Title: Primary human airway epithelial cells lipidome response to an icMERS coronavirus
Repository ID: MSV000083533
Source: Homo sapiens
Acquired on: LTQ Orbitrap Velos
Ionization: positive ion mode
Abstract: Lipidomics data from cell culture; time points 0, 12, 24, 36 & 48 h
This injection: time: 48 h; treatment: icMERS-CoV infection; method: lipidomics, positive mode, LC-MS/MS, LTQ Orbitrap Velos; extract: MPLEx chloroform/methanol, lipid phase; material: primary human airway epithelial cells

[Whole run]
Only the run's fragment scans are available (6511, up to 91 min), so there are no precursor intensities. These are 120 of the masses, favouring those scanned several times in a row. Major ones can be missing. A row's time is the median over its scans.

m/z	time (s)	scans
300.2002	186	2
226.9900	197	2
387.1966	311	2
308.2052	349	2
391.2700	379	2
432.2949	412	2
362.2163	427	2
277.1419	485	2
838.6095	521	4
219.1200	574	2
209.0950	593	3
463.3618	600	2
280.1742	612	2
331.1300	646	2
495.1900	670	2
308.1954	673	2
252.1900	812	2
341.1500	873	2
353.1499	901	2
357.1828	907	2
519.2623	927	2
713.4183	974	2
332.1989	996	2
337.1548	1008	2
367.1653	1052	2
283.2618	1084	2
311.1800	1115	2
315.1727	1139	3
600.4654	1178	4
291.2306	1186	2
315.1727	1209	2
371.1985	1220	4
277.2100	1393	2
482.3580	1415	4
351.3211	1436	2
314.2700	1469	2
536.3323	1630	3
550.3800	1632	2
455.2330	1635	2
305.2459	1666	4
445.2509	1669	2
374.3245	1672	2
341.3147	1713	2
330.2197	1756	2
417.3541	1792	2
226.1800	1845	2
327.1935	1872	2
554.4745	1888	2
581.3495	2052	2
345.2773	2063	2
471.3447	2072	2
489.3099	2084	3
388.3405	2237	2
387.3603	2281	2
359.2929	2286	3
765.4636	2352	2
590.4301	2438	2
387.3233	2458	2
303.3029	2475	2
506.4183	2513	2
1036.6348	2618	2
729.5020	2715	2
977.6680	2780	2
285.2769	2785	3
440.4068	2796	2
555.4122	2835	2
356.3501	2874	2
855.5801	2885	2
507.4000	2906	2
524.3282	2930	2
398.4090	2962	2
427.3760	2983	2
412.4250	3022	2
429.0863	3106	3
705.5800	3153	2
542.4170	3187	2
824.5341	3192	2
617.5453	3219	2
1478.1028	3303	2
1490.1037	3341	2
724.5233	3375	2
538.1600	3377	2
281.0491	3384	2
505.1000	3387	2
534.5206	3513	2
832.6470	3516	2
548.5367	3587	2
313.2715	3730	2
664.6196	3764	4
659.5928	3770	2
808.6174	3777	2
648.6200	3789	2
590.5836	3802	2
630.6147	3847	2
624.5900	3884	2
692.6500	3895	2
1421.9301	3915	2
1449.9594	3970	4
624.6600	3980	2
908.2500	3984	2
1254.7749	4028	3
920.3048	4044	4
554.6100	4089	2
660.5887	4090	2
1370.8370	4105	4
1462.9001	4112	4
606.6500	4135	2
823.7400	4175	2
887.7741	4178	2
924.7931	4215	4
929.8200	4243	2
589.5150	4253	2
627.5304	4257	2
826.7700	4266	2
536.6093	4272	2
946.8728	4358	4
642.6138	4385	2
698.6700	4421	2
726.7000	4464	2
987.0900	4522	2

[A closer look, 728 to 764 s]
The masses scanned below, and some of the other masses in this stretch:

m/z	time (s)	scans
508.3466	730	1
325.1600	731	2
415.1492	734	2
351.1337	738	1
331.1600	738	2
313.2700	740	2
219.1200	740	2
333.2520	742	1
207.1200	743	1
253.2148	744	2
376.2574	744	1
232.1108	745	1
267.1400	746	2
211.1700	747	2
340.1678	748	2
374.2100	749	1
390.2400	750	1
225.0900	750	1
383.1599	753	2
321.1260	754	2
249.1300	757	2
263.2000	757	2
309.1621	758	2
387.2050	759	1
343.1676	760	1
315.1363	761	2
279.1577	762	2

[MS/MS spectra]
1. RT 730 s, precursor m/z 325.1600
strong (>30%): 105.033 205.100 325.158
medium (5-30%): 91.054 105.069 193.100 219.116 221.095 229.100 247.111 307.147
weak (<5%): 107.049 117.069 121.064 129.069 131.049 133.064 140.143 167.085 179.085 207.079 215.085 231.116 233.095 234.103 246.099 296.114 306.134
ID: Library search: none. Formula candidates: C21H25OS+ 0.23. Fragments with one fitting formula: 105.069 C8H9+, 91.054 C7H7+.

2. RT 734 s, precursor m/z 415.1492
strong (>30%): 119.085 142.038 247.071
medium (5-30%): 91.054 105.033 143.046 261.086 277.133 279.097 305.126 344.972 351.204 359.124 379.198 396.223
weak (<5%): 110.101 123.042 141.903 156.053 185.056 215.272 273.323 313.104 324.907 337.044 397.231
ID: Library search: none. Formula candidates: C19H28O8P+ 0.39. Fragments with one fitting formula: 119.085 C9H11+, 91.054 C7H7+.

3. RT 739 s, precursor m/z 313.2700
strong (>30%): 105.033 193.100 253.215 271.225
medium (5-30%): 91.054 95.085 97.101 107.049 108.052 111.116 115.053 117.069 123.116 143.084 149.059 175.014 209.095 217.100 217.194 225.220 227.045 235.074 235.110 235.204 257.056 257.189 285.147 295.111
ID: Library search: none. No formula scored well. Fragments with one fitting formula: 111.116 C8H15+, 107.049 C7H7O+, 97.101 C7H13+, 95.085 C7H11+, 91.054 C7H7+. Often a marker: 91.054 (benzyl or tropylium); isomers are possible.

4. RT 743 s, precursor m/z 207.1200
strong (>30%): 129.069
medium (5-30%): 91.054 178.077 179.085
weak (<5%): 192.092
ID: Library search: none. Formula candidates: C13H19S+ 0.12. Fragments with one fitting formula: 91.054 C7H7+. Often a marker: 91.054 (benzyl or tropylium); isomers are possible.

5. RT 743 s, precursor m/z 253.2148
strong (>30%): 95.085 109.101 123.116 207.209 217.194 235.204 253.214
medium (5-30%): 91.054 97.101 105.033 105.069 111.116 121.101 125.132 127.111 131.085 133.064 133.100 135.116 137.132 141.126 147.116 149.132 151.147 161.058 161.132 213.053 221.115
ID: Composition C16H29O2+; not identified further. Estimated probability 0.98.
Peak assignments: m/z 253.214 precursor; m/z 235.204 C16H27O+ (loss of H2O); m/z 217.194 C16H25+ (loss of 2 H2O); m/z 207.209 C15H27+ (loss of CH2O2); m/z 151.147 C11H19+ (loss of C5H10O2); m/z 149.132 C11H17+ (loss of C5H12O2); m/z 141.126 C9H17O+ (loss of C7H12O); m/z 137.132 C10H17+ (loss of C6H12O2); m/z 135.116 C10H15+ (loss of C6H14O2); m/z 133.100 C10H13+; m/z 131.085 C10H11+; m/z 127.111 C8H15O+ (loss of C8H14O); m/z 125.132 C9H17+ (loss of C7H12O2); m/z 123.116 C9H15+ (loss of C7H14O2); m/z 121.101 C9H13+ (loss of C7H16O2); m/z 111.116 C8H15+ (loss of C8H14O2); m/z 109.101 C8H13+ (loss of C8H16O2); m/z 105.069 C8H9+; m/z 97.101 C7H13+ (loss of C9H16O2); m/z 95.085 C7H11+ (loss of C9H18O2); m/z 91.054 C7H7+

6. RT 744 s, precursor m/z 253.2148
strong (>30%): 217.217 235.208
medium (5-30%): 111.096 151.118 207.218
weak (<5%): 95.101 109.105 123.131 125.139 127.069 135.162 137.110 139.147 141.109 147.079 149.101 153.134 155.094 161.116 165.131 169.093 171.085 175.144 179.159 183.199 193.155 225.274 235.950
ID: Tentative composition C16H29O2+. Much of the strong signal is not assigned to this ion.

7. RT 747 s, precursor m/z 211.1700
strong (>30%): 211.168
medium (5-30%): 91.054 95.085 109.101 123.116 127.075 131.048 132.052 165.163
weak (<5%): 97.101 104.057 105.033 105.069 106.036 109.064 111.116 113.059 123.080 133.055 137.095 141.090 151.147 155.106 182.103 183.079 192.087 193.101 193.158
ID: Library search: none. No formula scored well. Fragments with one fitting formula: 165.163 C12H21+, 155.106 C9H15O2+, 123.116 C9H15+, 111.116 C8H15+, 109.101 C8H13+, 97.101 C7H13+, 95.085 C7H11+.

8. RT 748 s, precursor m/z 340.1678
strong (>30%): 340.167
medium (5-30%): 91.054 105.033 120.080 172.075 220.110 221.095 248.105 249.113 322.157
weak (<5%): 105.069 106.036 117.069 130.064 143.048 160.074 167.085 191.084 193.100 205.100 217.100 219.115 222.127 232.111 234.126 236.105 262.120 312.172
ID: Composition C24H22NO+; not identified further. Estimated probability 0.92.
Peak assignments: m/z 340.167 precursor; m/z 322.157 C24H20N+ (loss of H2O); m/z 312.172 C23H22N+ (loss of CO); m/z 262.120 C18H16NO+ (loss of C6H6); m/z 249.113 C17H15NO+•; m/z 248.105 C17H14NO+ (loss of C7H8); m/z 234.126 C17H16N+ (loss of C7H6O); m/z 232.111 C17H14N+ (loss of C7H8O); m/z 222.127 C16H16N+ (loss of C8H6O); m/z 221.095 C16H13O+ (loss of C8H9N); m/z 220.110 C16H14N+ (loss of C8H8O); m/z 219.115 C17H15+ (loss of C7H7NO); m/z 217.100 C17H13+ (loss of C7H9NO); m/z 205.100 C16H13+ (loss of C8H9NO); m/z 193.100 C15H13+ (loss of C9H9NO); m/z 191.084 C15H11+ (loss of C9H11NO); m/z 172.075 C11H10NO+ (loss of C13H12); m/z 167.085 C13H11+ (loss of C11H11NO); m/z 160.074 C10H10NO+ (loss of C14H12); m/z 143.048 C10H7O+ (loss of C14H15N); m/z 130.064 C9H8N+; m/z 120.080 C8H10N+; m/z 105.069 C8H9+; m/z 105.033 C7H5O+; m/z 91.054 C7H7+

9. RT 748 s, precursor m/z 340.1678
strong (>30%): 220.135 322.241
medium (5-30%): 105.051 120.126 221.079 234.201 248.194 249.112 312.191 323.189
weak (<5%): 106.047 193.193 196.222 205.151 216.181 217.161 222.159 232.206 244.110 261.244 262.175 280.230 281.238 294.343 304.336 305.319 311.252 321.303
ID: Composition C24H22NO+; not identified further. A better scan would help confirm this. Much of the strong signal is not assigned to this ion.

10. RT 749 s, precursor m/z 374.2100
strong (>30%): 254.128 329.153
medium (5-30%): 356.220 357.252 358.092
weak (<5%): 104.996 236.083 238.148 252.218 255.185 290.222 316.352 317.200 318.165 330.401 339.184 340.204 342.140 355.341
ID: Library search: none. Formula candidates: C25H28NO2+ 0.71. Losses from the precursor: C2H7N to 329.153.

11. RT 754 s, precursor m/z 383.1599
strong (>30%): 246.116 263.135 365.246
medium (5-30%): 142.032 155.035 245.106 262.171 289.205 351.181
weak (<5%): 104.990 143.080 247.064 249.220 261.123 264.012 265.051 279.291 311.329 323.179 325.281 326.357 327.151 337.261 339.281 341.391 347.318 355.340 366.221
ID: Composition C24H24NaO3+; not identified further. A better scan would help confirm this. Much of the strong signal is not assigned to this ion.

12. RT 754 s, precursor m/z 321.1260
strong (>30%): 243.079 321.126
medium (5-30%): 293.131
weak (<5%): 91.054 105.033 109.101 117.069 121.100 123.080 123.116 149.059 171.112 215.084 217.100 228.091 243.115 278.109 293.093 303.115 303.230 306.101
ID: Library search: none. Formula candidates: C24H17O+ 0.84; C16H21N2O3S+ 0.14. Assuming C24H17O+: fragment formulas: 303.115 C24H15+, 293.131 C23H17+, 243.079 C18H11O+, 217.100 C17H13+, 215.084 C17H11+, 105.033 C7H5O+, 91.054 C7H7+. Losses from the precursor: H2O to 303.115, CO to 293.131, C6H6 to 243.079.

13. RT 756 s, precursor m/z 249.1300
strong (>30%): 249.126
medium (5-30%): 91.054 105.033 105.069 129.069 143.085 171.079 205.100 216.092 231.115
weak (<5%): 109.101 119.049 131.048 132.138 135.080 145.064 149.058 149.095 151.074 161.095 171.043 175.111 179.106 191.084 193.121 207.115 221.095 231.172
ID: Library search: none. No formula scored well. Fragments with one fitting formula: 143.085 C11H11+, 129.069 C10H9+, 109.101 C8H13+, 105.069 C8H9+, 91.054 C7H7+. Often a marker: 91.054 (benzyl or tropylium); isomers are possible.

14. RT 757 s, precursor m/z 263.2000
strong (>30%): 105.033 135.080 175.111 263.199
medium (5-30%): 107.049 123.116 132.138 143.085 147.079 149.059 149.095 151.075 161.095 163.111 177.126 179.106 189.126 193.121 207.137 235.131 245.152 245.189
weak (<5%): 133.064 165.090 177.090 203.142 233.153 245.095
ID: Tentative composition C17H27O2+. Estimated probability 0.89.
Peak assignments: m/z 263.199 precursor; m/z 245.189 C17H25O+ (loss of H2O); m/z 233.153 C15H21O2+ (loss of C2H6); m/z 207.137 C13H19O2+ (loss of C4H8); m/z 203.142 C14H19O+ (loss of C3H8O); m/z 193.121 C12H17O2+ (loss of C5H10); m/z 189.126 C13H17O+ (loss of C4H10O); m/z 179.106 C11H15O2+ (loss of C6H12); m/z 177.126 C12H17O+ (loss of C5H10O); m/z 177.090 C11H13O2+ (loss of C6H14); m/z 175.111 C12H15O+ (loss of C5H12O); m/z 165.090 C10H13O2+ (loss of C7H14); m/z 163.111 C11H15O+ (loss of C6H12O); m/z 161.095 C11H13O+ (loss of C6H14O); m/z 151.075 C9H11O2+ (loss of C8H16); m/z 149.095 C10H13O+ (loss of C7H14O); m/z 149.059 C9H9O2+ (loss of C8H18); m/z 147.079 C10H11O+ (loss of C7H16O); m/z 143.085 C11H11+; m/z 135.080 C9H11O+ (loss of C8H16O); m/z 133.064 C9H9O+ (loss of C8H18O); m/z 123.116 C9H15+ (loss of C8H12O2); m/z 107.049 C7H7O+ (loss of C10H20O); m/z 105.033 C7H5O+ (loss of C10H22O)

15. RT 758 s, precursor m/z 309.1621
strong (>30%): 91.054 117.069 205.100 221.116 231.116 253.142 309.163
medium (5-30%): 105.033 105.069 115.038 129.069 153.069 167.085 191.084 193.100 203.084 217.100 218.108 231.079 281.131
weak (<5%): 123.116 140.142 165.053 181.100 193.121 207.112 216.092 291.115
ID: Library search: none. No formula scored well. Losses from the precursor: C6H6 to 231.116. Fragments with one fitting formula: 129.069 C10H9+, 117.069 C9H9+, 105.069 C8H9+, 91.054 C7H7+. Often a marker: 91.054 (benzyl or tropylium); isomers are possible.

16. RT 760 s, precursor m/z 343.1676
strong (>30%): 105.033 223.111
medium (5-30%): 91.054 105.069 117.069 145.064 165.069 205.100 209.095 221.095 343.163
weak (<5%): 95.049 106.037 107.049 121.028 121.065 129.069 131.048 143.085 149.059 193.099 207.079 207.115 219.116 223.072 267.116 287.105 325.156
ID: Tentative composition C24H23O2+. Estimated probability 0.75.
Peak assignments: m/z 223.111 C16H15O+ (loss of C8H8O); m/z 221.095 C16H13O+ (loss of C8H10O); m/z 219.116 C17H15+ (loss of C7H8O2); m/z 209.095 C15H13O+ (loss of C9H10O); m/z 205.100 C16H13+ (loss of C8H10O2); m/z 165.069 C13H9+ (loss of C11H14O2); m/z 145.064 C10H9O+ (loss of C14H14O); m/z 131.048 C9H7O+; m/z 117.069 C9H9+; m/z 107.049 C7H7O+; m/z 105.069 C8H9+; m/z 105.033 C7H5O+; m/z 91.054 C7H7+

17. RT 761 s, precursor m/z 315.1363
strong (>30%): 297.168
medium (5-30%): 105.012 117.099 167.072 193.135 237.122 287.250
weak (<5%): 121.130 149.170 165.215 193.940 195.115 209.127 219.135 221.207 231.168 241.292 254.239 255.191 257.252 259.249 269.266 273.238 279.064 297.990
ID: Composition C22H19O2+; not identified further. A better scan would help confirm this. Much of the strong signal is not assigned to this ion.

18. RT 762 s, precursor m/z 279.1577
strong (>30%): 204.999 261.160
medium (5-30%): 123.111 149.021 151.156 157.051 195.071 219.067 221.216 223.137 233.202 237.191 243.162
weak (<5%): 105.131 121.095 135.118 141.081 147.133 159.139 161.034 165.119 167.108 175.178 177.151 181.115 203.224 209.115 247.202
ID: Composition C16H23O4+; not identified further. A better scan would help confirm this. Much of the strong signal is not assigned to this ion.

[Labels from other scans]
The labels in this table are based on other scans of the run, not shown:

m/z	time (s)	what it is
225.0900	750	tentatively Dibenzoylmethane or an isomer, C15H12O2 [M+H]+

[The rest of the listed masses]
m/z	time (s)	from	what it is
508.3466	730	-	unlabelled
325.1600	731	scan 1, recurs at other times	unlabelled (perhaps background, or a peak's tail)
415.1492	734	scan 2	unlabelled
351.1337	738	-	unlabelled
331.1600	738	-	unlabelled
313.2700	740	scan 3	unlabelled
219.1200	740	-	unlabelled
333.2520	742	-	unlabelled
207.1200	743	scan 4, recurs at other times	unlabelled (perhaps background, or a peak's tail)
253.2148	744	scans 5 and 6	C16H29O2+
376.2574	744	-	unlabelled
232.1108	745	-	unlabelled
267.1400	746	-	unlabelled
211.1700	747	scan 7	unlabelled
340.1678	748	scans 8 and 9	C24H22NO+
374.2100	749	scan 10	unlabelled
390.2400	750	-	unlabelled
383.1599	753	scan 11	probably C24H24NaO3+ (the spectrum may be mixed)
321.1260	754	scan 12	unlabelled
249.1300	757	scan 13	unlabelled
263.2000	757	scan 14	tentatively C17H27O2+
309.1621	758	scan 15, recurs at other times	unlabelled (perhaps background, or a peak's tail)
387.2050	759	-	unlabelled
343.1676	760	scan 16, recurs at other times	tentatively C24H23O2+ (perhaps background, or a peak's tail)
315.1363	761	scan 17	probably C22H19O2+ (the spectrum may be mixed)
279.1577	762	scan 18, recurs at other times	probably C16H23O4+ (the spectrum may be mixed) (perhaps background, or a peak's tail)